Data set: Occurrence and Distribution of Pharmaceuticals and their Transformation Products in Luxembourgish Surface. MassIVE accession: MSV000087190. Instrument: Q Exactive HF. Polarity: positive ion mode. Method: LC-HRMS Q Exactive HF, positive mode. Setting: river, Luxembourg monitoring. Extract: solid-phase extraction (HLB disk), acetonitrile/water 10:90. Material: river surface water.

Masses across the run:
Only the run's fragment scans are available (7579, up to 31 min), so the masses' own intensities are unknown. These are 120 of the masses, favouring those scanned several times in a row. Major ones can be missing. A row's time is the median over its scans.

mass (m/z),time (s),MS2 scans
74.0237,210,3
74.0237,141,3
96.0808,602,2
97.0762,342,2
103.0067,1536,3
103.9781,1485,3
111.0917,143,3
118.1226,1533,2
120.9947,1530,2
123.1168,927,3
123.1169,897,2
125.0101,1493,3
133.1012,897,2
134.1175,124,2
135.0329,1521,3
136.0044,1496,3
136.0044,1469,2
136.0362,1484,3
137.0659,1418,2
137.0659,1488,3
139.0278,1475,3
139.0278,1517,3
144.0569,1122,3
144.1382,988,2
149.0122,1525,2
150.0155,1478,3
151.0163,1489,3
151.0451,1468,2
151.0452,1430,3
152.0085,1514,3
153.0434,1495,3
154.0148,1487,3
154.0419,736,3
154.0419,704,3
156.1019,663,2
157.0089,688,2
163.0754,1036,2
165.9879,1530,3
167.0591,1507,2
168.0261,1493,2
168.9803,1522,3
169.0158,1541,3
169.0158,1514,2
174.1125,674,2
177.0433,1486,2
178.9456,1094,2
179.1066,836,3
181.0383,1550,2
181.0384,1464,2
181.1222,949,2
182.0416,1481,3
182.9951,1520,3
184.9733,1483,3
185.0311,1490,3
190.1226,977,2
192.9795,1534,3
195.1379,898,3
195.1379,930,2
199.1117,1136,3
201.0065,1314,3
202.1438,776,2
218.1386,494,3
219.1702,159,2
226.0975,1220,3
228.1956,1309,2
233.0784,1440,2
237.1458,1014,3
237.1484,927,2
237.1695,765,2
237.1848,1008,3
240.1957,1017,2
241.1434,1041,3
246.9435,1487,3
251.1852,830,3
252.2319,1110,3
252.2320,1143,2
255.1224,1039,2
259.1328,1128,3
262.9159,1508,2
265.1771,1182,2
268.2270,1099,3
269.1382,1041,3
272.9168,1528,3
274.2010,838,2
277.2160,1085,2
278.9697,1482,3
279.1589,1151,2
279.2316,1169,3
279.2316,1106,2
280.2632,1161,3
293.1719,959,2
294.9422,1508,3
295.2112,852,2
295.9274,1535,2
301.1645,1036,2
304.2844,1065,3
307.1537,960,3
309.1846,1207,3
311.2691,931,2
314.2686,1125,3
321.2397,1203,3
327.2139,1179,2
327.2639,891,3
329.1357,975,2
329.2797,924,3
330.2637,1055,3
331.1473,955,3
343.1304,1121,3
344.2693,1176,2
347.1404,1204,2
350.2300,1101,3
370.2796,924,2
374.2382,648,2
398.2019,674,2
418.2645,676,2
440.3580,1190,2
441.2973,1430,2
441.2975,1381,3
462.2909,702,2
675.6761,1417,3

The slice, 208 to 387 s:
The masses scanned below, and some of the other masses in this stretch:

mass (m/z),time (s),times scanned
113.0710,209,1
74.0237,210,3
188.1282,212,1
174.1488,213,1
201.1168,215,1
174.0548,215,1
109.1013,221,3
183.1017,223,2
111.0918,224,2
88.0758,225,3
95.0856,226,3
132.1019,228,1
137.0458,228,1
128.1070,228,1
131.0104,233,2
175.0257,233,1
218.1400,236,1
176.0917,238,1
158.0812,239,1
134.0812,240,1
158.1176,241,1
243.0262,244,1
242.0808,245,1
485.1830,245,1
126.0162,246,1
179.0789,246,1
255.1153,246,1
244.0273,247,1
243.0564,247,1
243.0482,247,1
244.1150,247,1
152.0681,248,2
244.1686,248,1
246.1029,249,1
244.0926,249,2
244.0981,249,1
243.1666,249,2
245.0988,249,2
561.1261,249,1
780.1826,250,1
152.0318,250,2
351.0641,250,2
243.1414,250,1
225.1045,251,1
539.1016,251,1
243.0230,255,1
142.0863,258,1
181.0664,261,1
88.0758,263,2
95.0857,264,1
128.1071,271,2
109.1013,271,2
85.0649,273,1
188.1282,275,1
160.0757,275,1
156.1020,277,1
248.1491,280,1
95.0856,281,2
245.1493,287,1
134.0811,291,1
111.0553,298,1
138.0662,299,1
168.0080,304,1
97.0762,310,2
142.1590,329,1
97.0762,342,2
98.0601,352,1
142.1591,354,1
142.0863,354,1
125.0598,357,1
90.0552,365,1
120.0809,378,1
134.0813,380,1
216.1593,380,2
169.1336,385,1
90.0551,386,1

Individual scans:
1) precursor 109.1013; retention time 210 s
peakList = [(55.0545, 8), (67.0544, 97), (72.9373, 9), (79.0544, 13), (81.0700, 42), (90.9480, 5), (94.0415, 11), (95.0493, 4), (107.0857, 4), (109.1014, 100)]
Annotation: The ion is C8H13+. Confidence 1.00.
Assigned peaks: 55.0545 C4H7+ | 67.0544 C5H7+ | 79.0544 C6H7+ | 81.0700 C6H9+ | 109.1014 C8H13+ (precursor)

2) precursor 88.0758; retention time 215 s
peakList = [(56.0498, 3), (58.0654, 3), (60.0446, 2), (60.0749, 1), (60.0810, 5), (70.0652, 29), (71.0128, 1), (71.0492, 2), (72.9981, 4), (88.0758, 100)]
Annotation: Ion C4H10NO+, likely [M+H]+ of C4H9NO; structure open. Confidence 1.00.
Assigned peaks: 56.0498 C3H6N+ | 58.0654 C3H8N+ | 60.0446 C2H6NO+ | 60.0810 C3H10N+ | 70.0652 C4H8N+ | 71.0492 C4H7O+ | 88.0758 C4H10NO+ (precursor)
Candidates for C4H9NO [M+H]+, with the chance of each: 2-(1-Aziridinyl)ethanol, OCCN1CC1, p=16% | butanal oxime, CCCC=NO, p=3% | N-propylformamide, CCCNC=O, p=3% | not listed, p=78%

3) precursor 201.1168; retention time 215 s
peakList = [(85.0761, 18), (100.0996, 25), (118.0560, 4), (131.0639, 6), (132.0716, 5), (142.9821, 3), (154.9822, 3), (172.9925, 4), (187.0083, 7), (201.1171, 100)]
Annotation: Candidate ion formulas, none certain: C8H17N4S+ 0.14. By mass alone: 85.0761 C4H9N2+.

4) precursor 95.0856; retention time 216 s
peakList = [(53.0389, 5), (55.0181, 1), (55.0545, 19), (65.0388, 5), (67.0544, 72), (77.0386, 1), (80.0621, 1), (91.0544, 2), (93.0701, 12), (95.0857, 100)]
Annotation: The ion is C7H11+. Confidence 1.00.
Assigned peaks: 53.0389 C4H5+ | 55.0545 C4H7+ | 65.0388 C5H5+ | 67.0544 C5H7+ | 95.0857 C7H11+ (precursor)

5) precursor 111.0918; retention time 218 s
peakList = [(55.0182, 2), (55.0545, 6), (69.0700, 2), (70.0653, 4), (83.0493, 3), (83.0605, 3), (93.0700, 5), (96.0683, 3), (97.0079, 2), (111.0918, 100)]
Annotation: The ion is C6H11N2+. Confidence 1.00.
Assigned peaks: 55.0545 C4H7+ | 69.0700 C5H9+ | 70.0653 C4H8N+ | 83.0605 C4H7N2+ | 111.0918 C6H11N2+ (precursor)

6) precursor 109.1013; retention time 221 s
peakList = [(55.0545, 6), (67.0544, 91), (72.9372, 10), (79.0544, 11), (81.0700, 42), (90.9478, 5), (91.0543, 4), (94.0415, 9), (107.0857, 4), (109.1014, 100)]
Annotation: The ion is C8H13+. Confidence 1.00.
Assigned peaks: 55.0545 C4H7+ | 67.0544 C5H7+ | 79.0544 C6H7+ | 81.0700 C6H9+ | 109.1014 C8H13+ (precursor)

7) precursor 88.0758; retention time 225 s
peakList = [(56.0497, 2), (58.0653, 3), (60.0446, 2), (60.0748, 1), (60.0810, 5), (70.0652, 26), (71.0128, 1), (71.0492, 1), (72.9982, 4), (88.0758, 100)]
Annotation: Ion C4H10NO+, likely [M+H]+ of C4H9NO; structure open. Confidence 1.00.
Assigned peaks: 56.0497 C3H6N+ | 58.0653 C3H8N+ | 60.0446 C2H6NO+ | 60.0810 C3H10N+ | 70.0652 C4H8N+ | 71.0492 C4H7O+ | 88.0758 C4H10NO+ (precursor)
Candidates for C4H9NO [M+H]+, with the chance of each: 2-(1-Aziridinyl)ethanol, OCCN1CC1, p=16% | butanal oxime, CCCC=NO, p=3% | N-propylformamide, CCCNC=O, p=3% | not listed, p=78%

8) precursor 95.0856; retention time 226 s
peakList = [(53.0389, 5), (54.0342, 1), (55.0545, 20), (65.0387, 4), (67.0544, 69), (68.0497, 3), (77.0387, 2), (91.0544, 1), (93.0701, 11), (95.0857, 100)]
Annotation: The ion is C7H11+. Confidence 1.00.
Assigned peaks: 53.0389 C4H5+ | 55.0545 C4H7+ | 65.0387 C5H5+ | 67.0544 C5H7+ | 95.0857 C7H11+ (precursor)

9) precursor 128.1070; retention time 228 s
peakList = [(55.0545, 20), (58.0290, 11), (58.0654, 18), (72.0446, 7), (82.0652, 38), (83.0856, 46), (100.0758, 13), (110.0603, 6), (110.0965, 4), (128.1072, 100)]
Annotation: The ion is C7H14NO+. Confidence 1.00.
Assigned peaks: 55.0545 C4H7+ | 58.0290 C2H4NO+ | 58.0654 C3H8N+ | 72.0446 C3H6NO+ | 82.0652 C5H8N+ | 83.0856 C6H11+ | 100.0758 C5H10NO+ | 110.0965 C7H12N+ | 128.1072 C7H14NO+ (precursor)

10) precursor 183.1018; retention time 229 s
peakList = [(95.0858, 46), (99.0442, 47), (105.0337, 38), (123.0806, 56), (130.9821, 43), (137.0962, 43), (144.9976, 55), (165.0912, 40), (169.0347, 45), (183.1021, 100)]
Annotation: The ion is C10H15O3+. Confidence 1.00.
Assigned peaks: 95.0858 C7H11+ | 99.0442 C5H7O2+ | 105.0337 C7H5O+ | 123.0806 C8H11O+ | 137.0962 C9H13O+ | 165.0912 C10H13O2+ | 183.1021 C10H15O3+ (precursor)
Candidates for C10H14O3 [M+H]+, with the chance of each: 7,7-dimethyl-2-oxobicyclo[2.2.1]heptane-1-carboxylic acid, CC1(C)C2CCC1(C(=O)O)C(=O)C2, p=15% | Salinilactone A, CCCCC(=O)C12CC1COC2=O, p=9% | not listed, p=76%

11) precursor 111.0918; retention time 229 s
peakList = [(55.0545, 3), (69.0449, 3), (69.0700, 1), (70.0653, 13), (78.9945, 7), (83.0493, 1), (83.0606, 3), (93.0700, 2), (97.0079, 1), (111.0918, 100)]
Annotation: The ion is C6H11N2+. Confidence 1.00.
Assigned peaks: 55.0545 C4H7+ | 69.0449 C3H5N2+ | 69.0700 C5H9+ | 70.0653 C4H8N+ | 83.0606 C4H7N2+ | 111.0918 C6H11N2+ (precursor)

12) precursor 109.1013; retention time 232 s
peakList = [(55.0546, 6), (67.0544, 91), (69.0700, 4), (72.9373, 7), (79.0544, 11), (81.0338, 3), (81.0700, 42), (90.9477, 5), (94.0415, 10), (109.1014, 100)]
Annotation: The ion is C8H13+. Confidence 1.00.
Assigned peaks: 55.0546 C4H7+ | 67.0544 C5H7+ | 69.0700 C5H9+ | 79.0544 C6H7+ | 81.0700 C6H9+ | 109.1014 C8H13+ (precursor)

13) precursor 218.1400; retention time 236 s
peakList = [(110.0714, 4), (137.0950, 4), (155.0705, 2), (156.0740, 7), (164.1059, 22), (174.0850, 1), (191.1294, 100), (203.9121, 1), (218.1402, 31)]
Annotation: Ion C11H16N5+, likely [M+H]+ of C11H15N5; structure open. Confidence 0.73.
Assigned peaks: 164.1059 C8H12N4+• | 191.1294 C10H15N4+ | 218.1402 C11H16N5+ (precursor)

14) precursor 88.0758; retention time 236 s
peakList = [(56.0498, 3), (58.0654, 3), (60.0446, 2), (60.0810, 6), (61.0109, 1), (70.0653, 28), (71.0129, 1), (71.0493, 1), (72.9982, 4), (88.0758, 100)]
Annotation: The ion is C4H10NO+. Confidence 1.00.
Assigned peaks: 56.0498 C3H6N+ | 58.0654 C3H8N+ | 60.0446 C2H6NO+ | 60.0810 C3H10N+ | 70.0653 C4H8N+ | 88.0758 C4H10NO+ (precursor)

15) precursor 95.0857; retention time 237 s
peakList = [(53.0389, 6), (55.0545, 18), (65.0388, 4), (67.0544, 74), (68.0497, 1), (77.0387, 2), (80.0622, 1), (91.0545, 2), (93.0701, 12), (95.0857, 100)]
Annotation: The ion is C7H11+. Confidence 1.00.
Assigned peaks: 53.0389 C4H5+ | 55.0545 C4H7+ | 65.0388 C5H5+ | 67.0544 C5H7+ | 95.0857 C7H11+ (precursor)

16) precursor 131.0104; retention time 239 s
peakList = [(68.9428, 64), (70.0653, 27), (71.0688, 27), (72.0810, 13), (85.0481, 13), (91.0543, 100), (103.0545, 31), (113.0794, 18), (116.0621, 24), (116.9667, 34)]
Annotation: Unknown.

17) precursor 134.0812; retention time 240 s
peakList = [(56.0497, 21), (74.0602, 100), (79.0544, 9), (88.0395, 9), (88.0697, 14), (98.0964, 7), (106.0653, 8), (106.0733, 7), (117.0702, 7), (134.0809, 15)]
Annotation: Candidate ion formulas, none certain: C5H12NO3+ 0.88. Assuming C5H12NO3+: peaks explained: 88.0395 C3H6NO2+, 74.0602 C3H8NO+, 56.0497 C3H6N+. Losses from the precursor: C2H4O2 to 74.0602.

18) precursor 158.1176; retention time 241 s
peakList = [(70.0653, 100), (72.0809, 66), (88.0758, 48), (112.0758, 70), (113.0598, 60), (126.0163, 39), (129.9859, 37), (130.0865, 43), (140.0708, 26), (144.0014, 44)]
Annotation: Ion C8H16NO2+, likely [M+H]+ of C8H15NO2; structure open. Confidence 0.78.
Assigned peaks: 70.0653 C4H8N+ | 72.0809 C4H10N+ | 88.0758 C4H10NO+ | 112.0758 C6H10NO+ | 113.0598 C6H9O2+ | 130.0865 C6H12NO2+

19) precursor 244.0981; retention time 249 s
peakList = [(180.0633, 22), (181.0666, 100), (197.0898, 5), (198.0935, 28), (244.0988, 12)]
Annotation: [M+H]+ of C8H13F3N2O3; best candidate, uncertain: N(6)-trifluoroacetyl-lysine, NC(CCCCNC(=O)C(F)(F)F)C(=O)O. The selected precursor is its M+1 isotope peak. Confidence 0.55.

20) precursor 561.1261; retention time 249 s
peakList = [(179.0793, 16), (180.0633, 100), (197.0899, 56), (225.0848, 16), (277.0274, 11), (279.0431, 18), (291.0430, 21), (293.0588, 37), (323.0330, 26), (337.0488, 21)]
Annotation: No confident match or formula.

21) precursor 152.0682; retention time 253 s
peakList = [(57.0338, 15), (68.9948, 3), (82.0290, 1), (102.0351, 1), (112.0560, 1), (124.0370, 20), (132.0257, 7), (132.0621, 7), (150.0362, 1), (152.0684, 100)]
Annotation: The ion is C6H11NNaO2+. Another ion of the same compound would help confirm this. Confidence 0.93.
Assigned peaks: 57.0338 C3H5O+ | 68.9948 CH2NaO2+ | 82.0290 C4H4NO+ | 124.0370 C4H7NNaO2+ | 152.0684 C6H11NNaO2+ (precursor)

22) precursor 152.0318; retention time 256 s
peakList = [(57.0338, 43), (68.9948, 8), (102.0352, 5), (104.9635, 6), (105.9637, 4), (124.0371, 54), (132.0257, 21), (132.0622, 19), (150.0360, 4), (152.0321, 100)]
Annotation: The ion is C5H7NNaO3+. Another ion of the same compound would help confirm this. Confidence 0.92.
Assigned peaks: 57.0338 C3H5O+ | 68.9948 CH2NaO2+ | 124.0371 C4H7NNaO2+ | 152.0321 C5H7NNaO3+ (precursor)

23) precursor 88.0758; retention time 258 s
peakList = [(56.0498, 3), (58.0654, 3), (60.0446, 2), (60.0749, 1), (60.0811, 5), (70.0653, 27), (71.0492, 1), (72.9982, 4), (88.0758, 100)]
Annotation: Ion C4H10NO+, likely [M+H]+ of C4H9NO; structure open. Confidence 1.00.
Assigned peaks: 56.0498 C3H6N+ | 58.0654 C3H8N+ | 60.0446 C2H6NO+ | 60.0811 C3H10N+ | 70.0653 C4H8N+ | 71.0492 C4H7O+ | 88.0758 C4H10NO+ (precursor)
Candidates for C4H9NO [M+H]+, with the chance of each: 2-(1-Aziridinyl)ethanol, OCCN1CC1, p=16% | butanal oxime, CCCC=NO, p=3% | N-propylformamide, CCCNC=O, p=3% | not listed, p=78%

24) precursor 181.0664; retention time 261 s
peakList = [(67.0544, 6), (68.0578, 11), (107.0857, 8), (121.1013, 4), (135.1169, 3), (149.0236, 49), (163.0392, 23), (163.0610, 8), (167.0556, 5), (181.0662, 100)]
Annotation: By mass alone: 121.1013 C9H13+, 107.0857 C8H11+, 67.0544 C5H7+.

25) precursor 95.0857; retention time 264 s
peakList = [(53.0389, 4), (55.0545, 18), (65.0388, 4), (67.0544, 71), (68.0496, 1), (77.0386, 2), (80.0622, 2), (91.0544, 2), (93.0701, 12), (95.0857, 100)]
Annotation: The ion is C7H11+. Confidence 1.00.
Assigned peaks: 53.0389 C4H5+ | 55.0545 C4H7+ | 65.0388 C5H5+ | 67.0544 C5H7+ | 95.0857 C7H11+ (precursor)

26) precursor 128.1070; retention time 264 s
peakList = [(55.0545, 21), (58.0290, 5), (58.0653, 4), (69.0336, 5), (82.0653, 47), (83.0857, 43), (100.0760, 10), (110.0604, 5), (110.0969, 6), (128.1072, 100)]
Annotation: The ion is C7H14NO+. Confidence 1.00.
Assigned peaks: 55.0545 C4H7+ | 58.0290 C2H4NO+ | 58.0653 C3H8N+ | 69.0336 C4H5O+ | 82.0653 C5H8N+ | 83.0857 C6H11+ | 100.0760 C5H10NO+ | 110.0969 C7H12N+ | 128.1072 C7H14NO+ (precursor)

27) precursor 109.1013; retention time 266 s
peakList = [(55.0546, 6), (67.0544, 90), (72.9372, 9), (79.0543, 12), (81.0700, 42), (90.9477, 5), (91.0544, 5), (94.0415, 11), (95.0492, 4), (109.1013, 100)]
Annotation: The ion is C8H13+. Confidence 1.00.
Assigned peaks: 55.0546 C4H7+ | 67.0544 C5H7+ | 79.0543 C6H7+ | 81.0700 C6H9+ | 109.1013 C8H13+ (precursor)

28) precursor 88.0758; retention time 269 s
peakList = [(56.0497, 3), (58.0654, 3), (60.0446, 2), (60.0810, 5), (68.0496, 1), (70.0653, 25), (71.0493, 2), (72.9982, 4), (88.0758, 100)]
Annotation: The ion is C4H10NO+. Confidence 1.00.
Assigned peaks: 56.0497 C3H6N+ | 58.0654 C3H8N+ | 60.0446 C2H6NO+ | 60.0810 C3H10N+ | 70.0653 C4H8N+ | 71.0493 C4H7O+ | 88.0758 C4H10NO+ (precursor)

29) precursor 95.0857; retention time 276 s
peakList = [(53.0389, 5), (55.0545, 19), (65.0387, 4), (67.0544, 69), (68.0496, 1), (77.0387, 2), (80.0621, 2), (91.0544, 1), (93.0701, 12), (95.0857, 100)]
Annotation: The ion is C7H11+. Confidence 1.00.
Assigned peaks: 53.0389 C4H5+ | 55.0545 C4H7+ | 65.0387 C5H5+ | 67.0544 C5H7+ | 95.0857 C7H11+ (precursor)

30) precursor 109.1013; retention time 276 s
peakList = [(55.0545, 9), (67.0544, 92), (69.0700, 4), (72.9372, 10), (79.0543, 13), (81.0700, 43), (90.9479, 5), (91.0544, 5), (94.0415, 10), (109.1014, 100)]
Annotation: The ion is C8H13+. Confidence 1.00.
Assigned peaks: 55.0545 C4H7+ | 67.0544 C5H7+ | 69.0700 C5H9+ | 79.0543 C6H7+ | 81.0700 C6H9+ | 109.1014 C8H13+ (precursor)

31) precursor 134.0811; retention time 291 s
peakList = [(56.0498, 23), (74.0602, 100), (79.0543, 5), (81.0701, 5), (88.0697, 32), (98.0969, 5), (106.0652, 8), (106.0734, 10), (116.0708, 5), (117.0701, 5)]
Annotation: Losses from the precursor: C2H4O2 to 74.0602. By mass alone: 116.0708 C5H10NO2+, 74.0602 C3H8NO+, 56.0498 C3H6N+.

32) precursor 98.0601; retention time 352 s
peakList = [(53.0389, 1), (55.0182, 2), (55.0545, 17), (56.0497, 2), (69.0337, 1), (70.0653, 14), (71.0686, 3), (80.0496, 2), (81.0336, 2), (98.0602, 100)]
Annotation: The ion is C5H8NO+. Confidence 1.00.
Assigned peaks: 53.0389 C4H5+ | 55.0182 C3H3O+ | 55.0545 C4H7+ | 56.0497 C3H6N+ | 69.0337 C4H5O+ | 70.0653 C4H8N+ | 80.0496 C5H6N+ | 81.0336 C5H5O+ | 98.0602 C5H8NO+ (precursor)

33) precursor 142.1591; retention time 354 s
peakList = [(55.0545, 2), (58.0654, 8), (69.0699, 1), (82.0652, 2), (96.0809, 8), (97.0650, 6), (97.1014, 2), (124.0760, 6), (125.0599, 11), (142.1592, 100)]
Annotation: Tentative composition C9H20N+.

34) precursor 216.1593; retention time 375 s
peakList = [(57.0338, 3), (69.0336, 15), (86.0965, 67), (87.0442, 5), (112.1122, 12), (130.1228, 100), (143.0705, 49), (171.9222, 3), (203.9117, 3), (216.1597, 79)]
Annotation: Ion C11H22NO3+, likely [M+H]+ of C11H21NO3; structure open. Confidence 0.98.
Assigned peaks: 69.0336 C4H5O+ | 86.0965 C5H12N+ | 87.0442 C4H7O2+ | 112.1122 C7H14N+ | 130.1228 C7H16NO+ | 143.0705 C7H11O3+ | 216.1597 C11H22NO3+ (precursor)
Candidates for C11H21NO3 [M+H]+, with the chance of each: [3-(butylamino)-2-hydroxypropyl] 2-methylprop-2-enoate, C=C(C)C(=O)OCC(O)CNCCCC, p=9% | [3-(diethylamino)-2-hydroxypropyl] 2-methylprop-2-enoate, C=C(C)C(=O)OCC(O)CN(CC)CC, p=4% | not listed, p=87%

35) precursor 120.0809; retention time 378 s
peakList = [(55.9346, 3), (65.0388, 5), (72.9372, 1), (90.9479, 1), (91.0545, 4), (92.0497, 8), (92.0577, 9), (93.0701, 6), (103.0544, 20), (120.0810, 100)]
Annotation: The ion is C8H10N+. Confidence 1.00. Likely class: Organonitrogen compounds.
Assigned peaks: 65.0388 C5H5+ | 91.0545 C7H7+ | 92.0497 C6H6N+ | 93.0701 C7H9+ | 103.0544 C8H7+ | 120.0810 C8H10N+ (precursor)

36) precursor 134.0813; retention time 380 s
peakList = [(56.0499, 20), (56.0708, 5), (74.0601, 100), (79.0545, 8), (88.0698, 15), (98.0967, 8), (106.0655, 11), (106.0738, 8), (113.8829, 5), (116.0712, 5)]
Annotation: Candidate ion formulas, none certain: C5H12NO3+ 0.90. Top candidate: [M+H]+ of C5H11NO3. Assuming C5H12NO3+: peaks explained: 116.0712 C5H10NO2+, 74.0601 C3H8NO+, 56.0499 C3H6N+. Losses from the precursor: C2H4O2 to 74.0601.

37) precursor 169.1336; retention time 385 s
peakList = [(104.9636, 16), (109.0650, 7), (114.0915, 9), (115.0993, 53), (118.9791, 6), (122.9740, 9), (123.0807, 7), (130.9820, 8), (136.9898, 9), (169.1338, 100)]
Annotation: Ion C9H17N2O+, likely [M+H]+ of C9H16N2O; structure open. Confidence 0.79.
Assigned peaks: 109.0650 C7H9O+ | 114.0915 C6H12NO+ | 123.0807 C8H11O+ | 169.1338 C9H17N2O+ (precursor)

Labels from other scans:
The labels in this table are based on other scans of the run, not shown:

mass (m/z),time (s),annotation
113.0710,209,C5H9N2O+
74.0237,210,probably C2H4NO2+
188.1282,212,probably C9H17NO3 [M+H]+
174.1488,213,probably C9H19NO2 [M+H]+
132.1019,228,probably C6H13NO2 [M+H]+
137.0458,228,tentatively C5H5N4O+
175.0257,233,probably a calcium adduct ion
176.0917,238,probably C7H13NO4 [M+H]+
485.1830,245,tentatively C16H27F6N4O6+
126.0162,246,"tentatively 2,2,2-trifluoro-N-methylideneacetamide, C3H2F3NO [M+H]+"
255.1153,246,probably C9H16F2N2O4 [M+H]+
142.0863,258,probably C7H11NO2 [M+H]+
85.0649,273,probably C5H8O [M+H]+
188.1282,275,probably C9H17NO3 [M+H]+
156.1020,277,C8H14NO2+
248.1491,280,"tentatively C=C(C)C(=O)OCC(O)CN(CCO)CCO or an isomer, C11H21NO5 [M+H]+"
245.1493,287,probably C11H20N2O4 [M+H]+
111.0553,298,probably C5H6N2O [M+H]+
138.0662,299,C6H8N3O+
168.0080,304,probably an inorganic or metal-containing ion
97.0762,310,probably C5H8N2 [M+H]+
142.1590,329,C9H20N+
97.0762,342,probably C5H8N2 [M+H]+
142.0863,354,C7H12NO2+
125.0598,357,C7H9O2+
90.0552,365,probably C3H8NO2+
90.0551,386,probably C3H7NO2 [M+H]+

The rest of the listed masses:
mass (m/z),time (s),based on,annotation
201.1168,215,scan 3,no label
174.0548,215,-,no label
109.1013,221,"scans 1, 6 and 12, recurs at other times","C8H13+ (perhaps background, or a peak's tail)"
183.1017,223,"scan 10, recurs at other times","C10H15O3+ (perhaps background, or a peak's tail)"
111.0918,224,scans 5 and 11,C6H11N2+
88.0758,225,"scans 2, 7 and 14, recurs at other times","probably C4H9NO [M+H]+ (perhaps background, or a peak's tail)"
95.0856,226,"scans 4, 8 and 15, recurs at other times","C7H11+ (perhaps background, or a peak's tail)"
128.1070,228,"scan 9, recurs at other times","C7H14NO+ (perhaps background, or a peak's tail)"
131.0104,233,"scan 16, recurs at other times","no label (perhaps background, or a peak's tail)"
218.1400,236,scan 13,probably C11H15N5 [M+H]+
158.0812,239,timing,probably [M+H-H2O]+ of the molecule that gives 176.0917 (C7H13NO4)
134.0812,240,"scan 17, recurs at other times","no label (perhaps background, or a peak's tail)"
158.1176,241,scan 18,probably C8H15NO2 [M+H]+
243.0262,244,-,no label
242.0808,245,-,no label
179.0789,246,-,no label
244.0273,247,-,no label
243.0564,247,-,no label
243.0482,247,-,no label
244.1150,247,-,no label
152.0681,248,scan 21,probably C6H11NNaO2+
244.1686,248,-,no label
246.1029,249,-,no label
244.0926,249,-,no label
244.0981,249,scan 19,perhaps an isotope peak of C8H14F3N2O3+
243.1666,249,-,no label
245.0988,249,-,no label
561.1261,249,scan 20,no label
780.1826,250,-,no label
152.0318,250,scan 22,probably C5H7NNaO3+
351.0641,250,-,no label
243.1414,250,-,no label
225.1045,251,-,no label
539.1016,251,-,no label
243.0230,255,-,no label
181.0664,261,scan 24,no label
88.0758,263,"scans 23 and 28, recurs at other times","probably C4H9NO [M+H]+ (perhaps background, or a peak's tail)"
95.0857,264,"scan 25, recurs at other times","C7H11+ (perhaps background, or a peak's tail)"
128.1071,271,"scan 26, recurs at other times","C7H14NO+ (perhaps background, or a peak's tail)"
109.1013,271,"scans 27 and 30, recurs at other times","C8H13+ (perhaps background, or a peak's tail)"
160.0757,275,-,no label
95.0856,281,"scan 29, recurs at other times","C7H11+ (perhaps background, or a peak's tail)"
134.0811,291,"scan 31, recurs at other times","no label (perhaps background, or a peak's tail)"
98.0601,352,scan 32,C5H8NO+
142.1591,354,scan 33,tentatively C9H20N+
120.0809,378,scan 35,C8H10N+
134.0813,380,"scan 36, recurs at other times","no label (perhaps background, or a peak's tail)"
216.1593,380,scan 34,probably C11H21NO3 [M+H]+
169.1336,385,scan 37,probably C9H16N2O [M+H]+

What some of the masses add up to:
- At 238 s, 2 masses probably come from one molecule, C7H13NO4: 176.0917 [M+H]+ and 158.0812 [M+H-H2O]+.